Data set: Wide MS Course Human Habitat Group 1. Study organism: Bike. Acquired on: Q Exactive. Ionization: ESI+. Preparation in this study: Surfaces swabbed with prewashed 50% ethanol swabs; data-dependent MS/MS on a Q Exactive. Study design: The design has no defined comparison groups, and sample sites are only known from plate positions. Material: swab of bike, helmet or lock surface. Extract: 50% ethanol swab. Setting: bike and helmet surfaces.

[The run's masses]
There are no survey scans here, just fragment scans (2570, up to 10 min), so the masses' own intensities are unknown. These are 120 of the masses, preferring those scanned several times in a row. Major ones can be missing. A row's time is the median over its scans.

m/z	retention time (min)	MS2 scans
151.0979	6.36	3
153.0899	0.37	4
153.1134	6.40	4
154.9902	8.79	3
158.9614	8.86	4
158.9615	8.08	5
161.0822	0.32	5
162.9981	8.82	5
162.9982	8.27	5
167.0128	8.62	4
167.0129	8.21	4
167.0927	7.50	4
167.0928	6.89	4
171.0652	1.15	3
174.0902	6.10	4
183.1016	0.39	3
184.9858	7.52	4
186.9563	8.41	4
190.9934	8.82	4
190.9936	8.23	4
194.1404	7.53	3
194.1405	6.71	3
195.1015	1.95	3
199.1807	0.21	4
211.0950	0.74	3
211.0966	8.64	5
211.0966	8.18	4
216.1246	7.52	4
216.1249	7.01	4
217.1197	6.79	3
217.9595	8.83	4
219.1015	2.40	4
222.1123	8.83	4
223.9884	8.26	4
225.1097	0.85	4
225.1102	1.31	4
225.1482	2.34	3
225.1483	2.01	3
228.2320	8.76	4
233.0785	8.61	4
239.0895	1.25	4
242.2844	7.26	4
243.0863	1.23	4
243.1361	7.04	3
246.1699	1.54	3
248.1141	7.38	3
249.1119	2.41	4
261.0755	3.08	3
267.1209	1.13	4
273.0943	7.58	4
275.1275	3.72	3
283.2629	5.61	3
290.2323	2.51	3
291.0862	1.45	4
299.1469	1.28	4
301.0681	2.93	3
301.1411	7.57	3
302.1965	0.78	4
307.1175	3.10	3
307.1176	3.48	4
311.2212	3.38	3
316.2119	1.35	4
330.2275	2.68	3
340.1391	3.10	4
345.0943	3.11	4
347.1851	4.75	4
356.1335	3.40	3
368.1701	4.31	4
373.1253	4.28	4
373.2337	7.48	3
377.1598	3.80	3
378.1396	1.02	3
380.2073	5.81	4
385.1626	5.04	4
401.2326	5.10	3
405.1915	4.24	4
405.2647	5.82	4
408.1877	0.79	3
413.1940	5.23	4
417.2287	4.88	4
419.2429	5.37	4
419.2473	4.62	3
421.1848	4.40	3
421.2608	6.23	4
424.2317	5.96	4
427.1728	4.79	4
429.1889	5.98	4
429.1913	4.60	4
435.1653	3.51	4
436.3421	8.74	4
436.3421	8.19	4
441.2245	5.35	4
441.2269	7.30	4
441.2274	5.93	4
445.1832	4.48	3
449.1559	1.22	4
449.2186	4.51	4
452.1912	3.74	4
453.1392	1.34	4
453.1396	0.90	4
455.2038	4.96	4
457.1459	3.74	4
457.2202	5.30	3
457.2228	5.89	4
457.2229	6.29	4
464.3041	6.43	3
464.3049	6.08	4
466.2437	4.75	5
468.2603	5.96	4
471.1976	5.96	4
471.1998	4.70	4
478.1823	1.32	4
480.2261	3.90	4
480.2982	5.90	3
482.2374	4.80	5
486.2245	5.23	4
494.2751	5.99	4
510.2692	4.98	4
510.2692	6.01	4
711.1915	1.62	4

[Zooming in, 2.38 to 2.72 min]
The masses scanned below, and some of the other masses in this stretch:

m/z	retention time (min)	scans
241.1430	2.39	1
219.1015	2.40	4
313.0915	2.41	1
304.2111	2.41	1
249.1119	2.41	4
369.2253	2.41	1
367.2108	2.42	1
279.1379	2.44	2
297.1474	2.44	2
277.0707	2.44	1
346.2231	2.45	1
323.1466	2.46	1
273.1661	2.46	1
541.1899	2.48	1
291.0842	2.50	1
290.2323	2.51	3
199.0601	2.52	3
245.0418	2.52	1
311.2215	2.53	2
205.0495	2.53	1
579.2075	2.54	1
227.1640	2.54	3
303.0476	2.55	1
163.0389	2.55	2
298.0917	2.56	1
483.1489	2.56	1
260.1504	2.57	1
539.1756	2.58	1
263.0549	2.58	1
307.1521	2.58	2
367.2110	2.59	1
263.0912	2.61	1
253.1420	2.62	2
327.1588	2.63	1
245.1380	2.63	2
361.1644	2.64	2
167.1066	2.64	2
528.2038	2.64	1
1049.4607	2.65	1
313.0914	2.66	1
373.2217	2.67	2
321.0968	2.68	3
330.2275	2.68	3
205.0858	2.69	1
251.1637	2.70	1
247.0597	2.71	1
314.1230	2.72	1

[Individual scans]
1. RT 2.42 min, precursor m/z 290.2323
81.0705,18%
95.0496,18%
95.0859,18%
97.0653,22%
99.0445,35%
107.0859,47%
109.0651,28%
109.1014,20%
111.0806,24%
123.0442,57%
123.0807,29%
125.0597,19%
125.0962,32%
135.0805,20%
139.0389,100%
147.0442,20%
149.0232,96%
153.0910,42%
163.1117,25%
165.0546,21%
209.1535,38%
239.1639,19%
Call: Tentative composition C15H32NO4+.
Peak formulas, by exact mass:
  m/z 81.0705 C6H9+
  m/z 95.0496 C6H7O+
  m/z 95.0859 C7H11+
  m/z 97.0653 C6H9O+
  m/z 99.0445 C5H7O2+
  m/z 107.0859 C8H11+
  m/z 109.0651 C7H9O+
  m/z 109.1014 C8H13+
  m/z 111.0806 C7H11O+
  m/z 123.0442 C7H7O2+
  m/z 125.0597 C7H9O2+
  m/z 135.0805 C9H11O+
  m/z 153.0910 C9H13O2+
  m/z 209.1535 C13H21O2+

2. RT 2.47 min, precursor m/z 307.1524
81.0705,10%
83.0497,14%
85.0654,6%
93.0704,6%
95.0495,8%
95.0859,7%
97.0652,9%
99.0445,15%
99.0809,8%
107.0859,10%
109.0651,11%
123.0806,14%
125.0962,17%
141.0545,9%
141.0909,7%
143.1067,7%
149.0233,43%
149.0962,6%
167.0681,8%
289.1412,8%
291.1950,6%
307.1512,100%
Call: C15H24NaO5+; most likely C15H24O5 as [M+Na]+. No structure assigned. This scan alone may not settle the call.
Peak formulas, by exact mass:
  m/z 81.0705 C6H9+
  m/z 83.0497 C5H7O+
  m/z 85.0654 C5H9O+
  m/z 93.0704 C7H9+
  m/z 95.0495 C6H7O+
  m/z 95.0859 C7H11+
  m/z 97.0652 C6H9O+
  m/z 99.0445 C5H7O2+
  m/z 99.0809 C6H11O+
  m/z 107.0859 C8H11+
  m/z 109.0651 C7H9O+
  m/z 141.0545 C7H9O3+
  m/z 141.0909 C8H13O2+
  m/z 143.1067 C8H15O2+
  m/z 149.0962 C10H13O+
  m/z 167.0681 C7H12NaO3+
  m/z 289.1412 C15H22NaO4+ loss of H2O
  m/z 307.1512 C15H24NaO5+ precursor

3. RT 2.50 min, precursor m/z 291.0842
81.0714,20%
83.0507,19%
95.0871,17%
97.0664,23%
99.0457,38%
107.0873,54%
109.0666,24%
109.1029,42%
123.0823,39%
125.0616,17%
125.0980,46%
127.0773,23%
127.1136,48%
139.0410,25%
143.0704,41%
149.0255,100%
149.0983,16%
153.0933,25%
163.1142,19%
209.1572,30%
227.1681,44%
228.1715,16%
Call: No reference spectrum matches. No formula scored well. Low-mass fragments fit 143.0704 C7H11O3+.

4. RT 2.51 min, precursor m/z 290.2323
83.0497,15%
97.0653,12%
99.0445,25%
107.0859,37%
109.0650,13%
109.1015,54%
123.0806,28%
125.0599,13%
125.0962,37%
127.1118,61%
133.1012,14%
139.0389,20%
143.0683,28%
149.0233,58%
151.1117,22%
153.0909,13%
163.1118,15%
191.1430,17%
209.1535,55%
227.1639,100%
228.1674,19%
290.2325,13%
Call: C15H32NO4+; most likely C15H28O4 as [M+NH4]+. No structure assigned.
Peak formulas, by exact mass:
  m/z 83.0497 C5H7O+
  m/z 97.0653 C6H9O+
  m/z 99.0445 C5H7O2+
  m/z 107.0859 C8H11+
  m/z 109.0650 C7H9O+
  m/z 109.1015 C8H13+
  m/z 125.0599 C7H9O2+
  m/z 127.1118 C8H15O+
  m/z 133.1012 C10H13+
  m/z 151.1117 C10H15O+
  m/z 153.0909 C9H13O2+
  m/z 191.1430 C13H19O+
  m/z 209.1535 C13H21O2+
  m/z 227.1639 C13H23O3+
  m/z 290.2325 C15H32NO4+ precursor

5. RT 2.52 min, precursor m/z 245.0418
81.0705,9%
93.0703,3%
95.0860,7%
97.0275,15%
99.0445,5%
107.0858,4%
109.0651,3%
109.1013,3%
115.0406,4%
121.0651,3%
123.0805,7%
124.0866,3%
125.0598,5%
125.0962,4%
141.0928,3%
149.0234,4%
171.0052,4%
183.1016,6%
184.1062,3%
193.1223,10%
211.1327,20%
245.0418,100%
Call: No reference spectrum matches. No formula scored well. Low-mass fragments fit 125.0598 C7H9O2+, 121.0651 C8H9O+, 109.0651 C7H9O+, 99.0445 C5H7O2+, 93.0703 C7H9+.

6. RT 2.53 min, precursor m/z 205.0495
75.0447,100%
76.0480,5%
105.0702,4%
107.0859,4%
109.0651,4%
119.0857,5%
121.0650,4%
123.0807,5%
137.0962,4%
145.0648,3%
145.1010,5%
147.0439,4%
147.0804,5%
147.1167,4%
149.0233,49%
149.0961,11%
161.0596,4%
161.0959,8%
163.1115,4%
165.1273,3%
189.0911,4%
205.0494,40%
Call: The ion is C11H9O4+.

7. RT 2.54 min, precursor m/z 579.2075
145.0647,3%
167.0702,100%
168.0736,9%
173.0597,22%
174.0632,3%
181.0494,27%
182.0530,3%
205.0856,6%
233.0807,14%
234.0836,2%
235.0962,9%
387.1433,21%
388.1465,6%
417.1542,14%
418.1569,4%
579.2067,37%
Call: The ion is C28H35O13+. Class: Lignan glycosides.
Possible structures for C28H36O14 [M+H-H2O]+ (probability):
  COc1cc(C2OCC3(OC4OC(CO)C(O)C(O)C4O)C(c4cc(OC)c(O)c(OC)c4)OCC23)cc(OC)c1O, p=0.15
  other, p=0.85
Peak formulas, by exact mass:
  m/z 167.0702 C9H11O3+
  m/z 173.0597 C11H9O2+
  m/z 181.0494 C9H9O4+
  m/z 205.0856 C12H13O3+
  m/z 233.0807 C13H13O4+
  m/z 235.0962 C13H15O4+
  m/z 387.1433 C21H23O7+
  m/z 417.1542 C22H25O8+
  m/z 579.2067 C28H35O13+ precursor

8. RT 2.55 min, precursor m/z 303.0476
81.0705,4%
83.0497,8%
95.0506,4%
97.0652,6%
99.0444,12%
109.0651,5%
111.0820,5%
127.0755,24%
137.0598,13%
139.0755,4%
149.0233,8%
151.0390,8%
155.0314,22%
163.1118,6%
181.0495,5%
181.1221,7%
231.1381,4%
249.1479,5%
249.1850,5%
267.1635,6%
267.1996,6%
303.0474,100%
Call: Tentative composition C13H12NaO7+.

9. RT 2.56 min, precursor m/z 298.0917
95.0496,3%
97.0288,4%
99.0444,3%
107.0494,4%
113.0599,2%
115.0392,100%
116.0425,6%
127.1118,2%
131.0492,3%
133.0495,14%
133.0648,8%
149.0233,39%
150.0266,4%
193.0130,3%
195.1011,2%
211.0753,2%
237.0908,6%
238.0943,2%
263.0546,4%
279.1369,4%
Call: Tentative composition C13H16NO7+.
Peak formulas, by exact mass:
  m/z 115.0392 C5H7O3+
  m/z 133.0495 C5H9O4+
  m/z 133.0648 C9H9O+

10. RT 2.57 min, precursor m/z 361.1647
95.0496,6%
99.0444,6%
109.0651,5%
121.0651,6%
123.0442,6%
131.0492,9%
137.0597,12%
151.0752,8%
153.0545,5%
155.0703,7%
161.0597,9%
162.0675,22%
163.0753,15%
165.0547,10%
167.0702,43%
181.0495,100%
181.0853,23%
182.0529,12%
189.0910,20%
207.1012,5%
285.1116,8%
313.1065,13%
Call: C20H25O6+; most likely C20H24O6 as [M+H]+. No structure assigned.
Peak formulas, by exact mass:
  m/z 95.0496 C6H7O+
  m/z 99.0444 C5H7O2+
  m/z 109.0651 C7H9O+
  m/z 121.0651 C8H9O+
  m/z 123.0442 C7H7O2+
  m/z 131.0492 C9H7O+
  m/z 137.0597 C8H9O2+
  m/z 151.0752 C9H11O2+
  m/z 153.0545 C8H9O3+
  m/z 155.0703 C8H11O3+
  m/z 161.0597 C10H9O2+
  m/z 162.0675 C10H10O2+•
  m/z 163.0753 C10H11O2+
  m/z 165.0547 C9H9O3+
  m/z 167.0702 C9H11O3+
  m/z 181.0495 C9H9O4+
  m/z 181.0853 C10H13O3+
  m/z 189.0910 C12H13O2+
  m/z 207.1012 C12H15O3+
  m/z 285.1116 C17H17O4+ loss of C3H8O2
  m/z 313.1065 C18H17O5+

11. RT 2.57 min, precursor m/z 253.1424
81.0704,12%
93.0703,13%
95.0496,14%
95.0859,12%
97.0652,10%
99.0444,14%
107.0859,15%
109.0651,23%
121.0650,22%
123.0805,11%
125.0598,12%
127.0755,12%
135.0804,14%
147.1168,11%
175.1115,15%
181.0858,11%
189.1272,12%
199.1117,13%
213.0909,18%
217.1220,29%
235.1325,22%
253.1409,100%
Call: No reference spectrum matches. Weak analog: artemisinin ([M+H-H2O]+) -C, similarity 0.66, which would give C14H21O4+. Formula candidates: C14H21O4+ 0.85. If right, neutral C14H20O4, [M+H]+. If C14H21O4+: assigned product ions: 235.1325 C14H19O3+, 217.1220 C14H17O2+, 199.1117 C14H15O+, 189.1272 C13H17O+, 181.0858 C10H13O3+, 175.1115 C12H15O+, 147.1168 C11H15+, 135.0804 C9H11O+, 127.0755 C7H11O2+, 125.0598 C7H9O2+, 121.0650 C8H9O+, 109.0651 C7H9O+, 107.0859 C8H11+, 99.0444 C5H7O2+, 97.0652 C6H9O+, 95.0859 C7H11+, 95.0496 C6H7O+, 93.0703 C7H9+, 81.0704 C6H9+. Losses from the precursor: H2O to 235.1325, 2 H2O to 217.1220, 3 H2O to 199.1117, CH2O2 + H2O to 189.1272.

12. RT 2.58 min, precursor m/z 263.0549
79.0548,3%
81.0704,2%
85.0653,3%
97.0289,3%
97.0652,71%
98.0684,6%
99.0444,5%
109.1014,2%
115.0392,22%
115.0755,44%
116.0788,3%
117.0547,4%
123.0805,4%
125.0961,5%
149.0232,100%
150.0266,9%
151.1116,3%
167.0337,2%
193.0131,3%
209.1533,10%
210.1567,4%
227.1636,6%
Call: Tentative composition C13H11O6+.
Peak formulas, by exact mass:
  m/z 99.0444 C5H7O2+
  m/z 115.0392 C5H7O3+

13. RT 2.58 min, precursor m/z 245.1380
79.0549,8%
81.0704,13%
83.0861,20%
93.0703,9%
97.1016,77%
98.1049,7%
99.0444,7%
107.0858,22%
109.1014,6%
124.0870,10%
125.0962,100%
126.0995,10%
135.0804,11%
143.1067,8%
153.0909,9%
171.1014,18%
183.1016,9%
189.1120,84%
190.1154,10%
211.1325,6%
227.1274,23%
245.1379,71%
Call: The ion is C12H21O5+.
Peak formulas, by exact mass:
  m/z 79.0549 C6H7+
  m/z 81.0704 C6H9+
  m/z 83.0861 C6H11+
  m/z 93.0703 C7H9+
  m/z 97.1016 C7H13+
  m/z 99.0444 C5H7O2+
  m/z 107.0858 C8H11+
  m/z 109.1014 C8H13+
  m/z 135.0804 C9H11O+
  m/z 143.1067 C8H15O2+
  m/z 153.0909 C9H13O2+ loss of C3H8O3
  m/z 171.1014 C9H15O3+ loss of C3H6O2
  m/z 183.1016 C10H15O3+ loss of C2H6O2
  m/z 189.1120 C9H17O4+ loss of C3H4O
  m/z 227.1274 C12H19O4+ loss of H2O
  m/z 245.1379 C12H21O5+ precursor

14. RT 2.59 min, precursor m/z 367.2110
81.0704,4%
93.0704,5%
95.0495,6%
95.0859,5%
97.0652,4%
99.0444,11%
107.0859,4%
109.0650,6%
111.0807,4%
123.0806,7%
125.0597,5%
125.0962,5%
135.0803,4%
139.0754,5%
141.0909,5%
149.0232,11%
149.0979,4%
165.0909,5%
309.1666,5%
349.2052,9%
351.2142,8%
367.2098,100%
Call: Tentative composition C18H32NaO6+.
Peak formulas, by exact mass:
  m/z 81.0704 C6H9+
  m/z 93.0704 C7H9+
  m/z 95.0495 C6H7O+
  m/z 95.0859 C7H11+
  m/z 97.0652 C6H9O+
  m/z 99.0444 C5H7O2+
  m/z 107.0859 C8H11+
  m/z 109.0650 C7H9O+
  m/z 111.0807 C7H11O+
  m/z 125.0597 C7H9O2+
  m/z 135.0803 C9H11O+
  m/z 139.0754 C8H11O2+
  m/z 141.0909 C8H13O2+
  m/z 165.0909 C10H13O2+
  m/z 309.1666 C15H26NaO5+ loss of C3H6O
  m/z 367.2098 C18H32NaO6+ precursor

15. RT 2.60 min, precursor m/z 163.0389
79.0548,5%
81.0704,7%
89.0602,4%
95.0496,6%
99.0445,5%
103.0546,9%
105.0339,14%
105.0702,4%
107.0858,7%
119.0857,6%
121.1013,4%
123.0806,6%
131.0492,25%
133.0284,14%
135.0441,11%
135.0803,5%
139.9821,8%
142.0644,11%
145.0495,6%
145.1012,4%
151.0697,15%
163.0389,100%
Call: The ion is C9H7O3+.

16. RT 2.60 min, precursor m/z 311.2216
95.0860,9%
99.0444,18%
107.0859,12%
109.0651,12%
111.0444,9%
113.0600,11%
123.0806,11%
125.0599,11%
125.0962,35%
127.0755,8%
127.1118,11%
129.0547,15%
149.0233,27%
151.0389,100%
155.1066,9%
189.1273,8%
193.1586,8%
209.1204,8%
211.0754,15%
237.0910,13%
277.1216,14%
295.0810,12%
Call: The ion is C18H31O4+.
Peak formulas, by exact mass:
  m/z 95.0860 C7H11+
  m/z 99.0444 C5H7O2+
  m/z 107.0859 C8H11+
  m/z 109.0651 C7H9O+
  m/z 111.0444 C6H7O2+
  m/z 113.0600 C6H9O2+
  m/z 125.0599 C7H9O2+
  m/z 127.0755 C7H11O2+
  m/z 127.1118 C8H15O+
  m/z 129.0547 C6H9O3+
  m/z 151.0389 C8H7O3+
  m/z 155.1066 C9H15O2+
  m/z 193.1586 C13H21O+

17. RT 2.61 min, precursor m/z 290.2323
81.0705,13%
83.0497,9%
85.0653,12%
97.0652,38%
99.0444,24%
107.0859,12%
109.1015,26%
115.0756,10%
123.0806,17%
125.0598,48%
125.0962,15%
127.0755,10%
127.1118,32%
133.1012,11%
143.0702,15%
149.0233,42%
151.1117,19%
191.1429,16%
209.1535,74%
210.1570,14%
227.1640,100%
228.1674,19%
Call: Tentative composition C15H32NO4+.
Peak formulas, by exact mass:
  m/z 81.0705 C6H9+
  m/z 83.0497 C5H7O+
  m/z 85.0653 C5H9O+
  m/z 97.0652 C6H9O+
  m/z 99.0444 C5H7O2+
  m/z 107.0859 C8H11+
  m/z 109.1015 C8H13+
  m/z 115.0756 C6H11O2+
  m/z 125.0598 C7H9O2+
  m/z 127.0755 C7H11O2+
  m/z 127.1118 C8H15O+
  m/z 133.1012 C10H13+
  m/z 143.0702 C7H11O3+
  m/z 151.1117 C10H15O+
  m/z 191.1429 C13H19O+
  m/z 209.1535 C13H21O2+
  m/z 227.1640 C13H23O3+

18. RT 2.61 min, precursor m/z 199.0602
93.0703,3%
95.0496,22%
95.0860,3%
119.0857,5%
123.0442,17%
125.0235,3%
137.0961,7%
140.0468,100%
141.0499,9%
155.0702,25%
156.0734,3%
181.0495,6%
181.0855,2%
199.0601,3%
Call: C9H10O5, [M+H]+: Syringic acid or an isomer (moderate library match). C(=O)(O)c1cc(OC)c(O)c(OC)c1.
Peak formulas, by exact mass:
  m/z 95.0496 C6H7O+
  m/z 123.0442 C7H7O2+ loss of C2H4O3
  m/z 125.0235 C6H5O3+ loss of C3H6O2
  m/z 140.0468 C7H8O3+•
  m/z 155.0702 C8H11O3+ loss of CO2
  m/z 181.0495 C9H9O4+ loss of H2O
  m/z 199.0601 C9H11O5+ precursor

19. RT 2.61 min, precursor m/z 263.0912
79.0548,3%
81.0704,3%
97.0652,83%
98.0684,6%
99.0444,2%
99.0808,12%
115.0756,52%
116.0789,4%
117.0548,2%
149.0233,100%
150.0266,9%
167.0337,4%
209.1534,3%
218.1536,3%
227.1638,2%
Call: C14H15O5+; most likely C14H14O5 as [M+H]+. No structure assigned.
Possible structures for C14H16O6 [M+H-H2O]+ (probability):
  Ethyl phthalyl ethyl glycolate, CCOC(=O)COC(=O)c1ccccc1C(=O)OCC, p=0.10
  other, p=0.90
Peak formulas, by exact mass:
  m/z 97.0652 C6H9O+
  m/z 99.0808 C6H11O+
  m/z 115.0756 C6H11O2+

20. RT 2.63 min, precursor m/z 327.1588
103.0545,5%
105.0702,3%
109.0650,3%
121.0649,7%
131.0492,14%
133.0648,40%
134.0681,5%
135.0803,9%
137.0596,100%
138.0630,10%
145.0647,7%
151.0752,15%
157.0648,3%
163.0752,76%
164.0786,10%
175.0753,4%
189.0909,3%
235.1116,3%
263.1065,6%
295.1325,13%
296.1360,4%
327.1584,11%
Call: The ion is C20H23O4+.
Peak formulas, by exact mass:
  m/z 103.0545 C8H7+
  m/z 121.0649 C8H9O+
  m/z 131.0492 C9H7O+
  m/z 133.0648 C9H9O+
  m/z 135.0803 C9H11O+
  m/z 137.0596 C8H9O2+
  m/z 145.0647 C10H9O+
  m/z 151.0752 C9H11O2+
  m/z 163.0752 C10H11O2+
  m/z 263.1065 C18H15O2+
  m/z 295.1325 C19H19O3+ loss of CH4O
  m/z 327.1584 C20H23O4+ precursor

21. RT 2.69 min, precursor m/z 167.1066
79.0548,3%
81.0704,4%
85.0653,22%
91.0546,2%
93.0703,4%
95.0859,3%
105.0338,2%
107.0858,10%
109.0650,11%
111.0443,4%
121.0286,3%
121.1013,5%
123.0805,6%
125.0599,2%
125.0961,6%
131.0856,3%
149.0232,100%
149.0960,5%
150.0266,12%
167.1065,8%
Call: The ion is C10H15O2+. Some main peaks are unassigned, so the spectrum may be mixed.

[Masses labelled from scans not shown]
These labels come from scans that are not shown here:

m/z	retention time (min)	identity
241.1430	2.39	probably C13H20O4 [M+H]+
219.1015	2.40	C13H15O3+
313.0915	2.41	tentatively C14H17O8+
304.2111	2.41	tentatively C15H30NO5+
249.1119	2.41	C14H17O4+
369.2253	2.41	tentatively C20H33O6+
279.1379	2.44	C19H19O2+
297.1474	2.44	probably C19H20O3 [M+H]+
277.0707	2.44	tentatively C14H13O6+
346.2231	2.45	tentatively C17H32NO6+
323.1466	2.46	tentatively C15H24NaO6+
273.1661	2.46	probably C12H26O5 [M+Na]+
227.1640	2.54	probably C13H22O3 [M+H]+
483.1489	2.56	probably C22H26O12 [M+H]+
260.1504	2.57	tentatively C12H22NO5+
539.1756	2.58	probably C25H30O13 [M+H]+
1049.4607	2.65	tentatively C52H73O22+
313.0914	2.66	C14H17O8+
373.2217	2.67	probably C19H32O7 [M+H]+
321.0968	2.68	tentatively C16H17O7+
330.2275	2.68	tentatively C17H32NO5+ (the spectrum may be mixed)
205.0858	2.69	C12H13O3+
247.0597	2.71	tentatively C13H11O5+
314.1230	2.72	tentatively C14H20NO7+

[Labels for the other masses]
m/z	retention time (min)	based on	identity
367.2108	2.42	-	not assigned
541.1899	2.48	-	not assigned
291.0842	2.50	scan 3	not assigned
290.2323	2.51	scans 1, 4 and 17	probably C15H28O4 [M+NH4]+
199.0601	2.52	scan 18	tentatively Syringic acid or an isomer, C9H10O5 [M+H]+
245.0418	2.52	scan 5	not assigned
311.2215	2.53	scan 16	C18H31O4+
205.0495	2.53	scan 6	probably C11H9O4+
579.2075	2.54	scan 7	C28H35O13+
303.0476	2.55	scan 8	tentatively C13H12NaO7+
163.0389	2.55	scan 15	probably C9H7O3+
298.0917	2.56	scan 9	tentatively C13H16NO7+
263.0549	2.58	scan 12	tentatively C13H11O6+
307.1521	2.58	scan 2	probably C15H24O5 [M+Na]+
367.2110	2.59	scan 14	tentatively C18H32NaO6+
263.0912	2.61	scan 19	probably C14H14O5 [M+H]+
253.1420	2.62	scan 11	not assigned
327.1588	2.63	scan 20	C20H23O4+
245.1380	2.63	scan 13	C12H21O5+
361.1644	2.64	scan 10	probably C20H24O6 [M+H]+
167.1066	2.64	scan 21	probably C10H15O2+ (the spectrum may be mixed)
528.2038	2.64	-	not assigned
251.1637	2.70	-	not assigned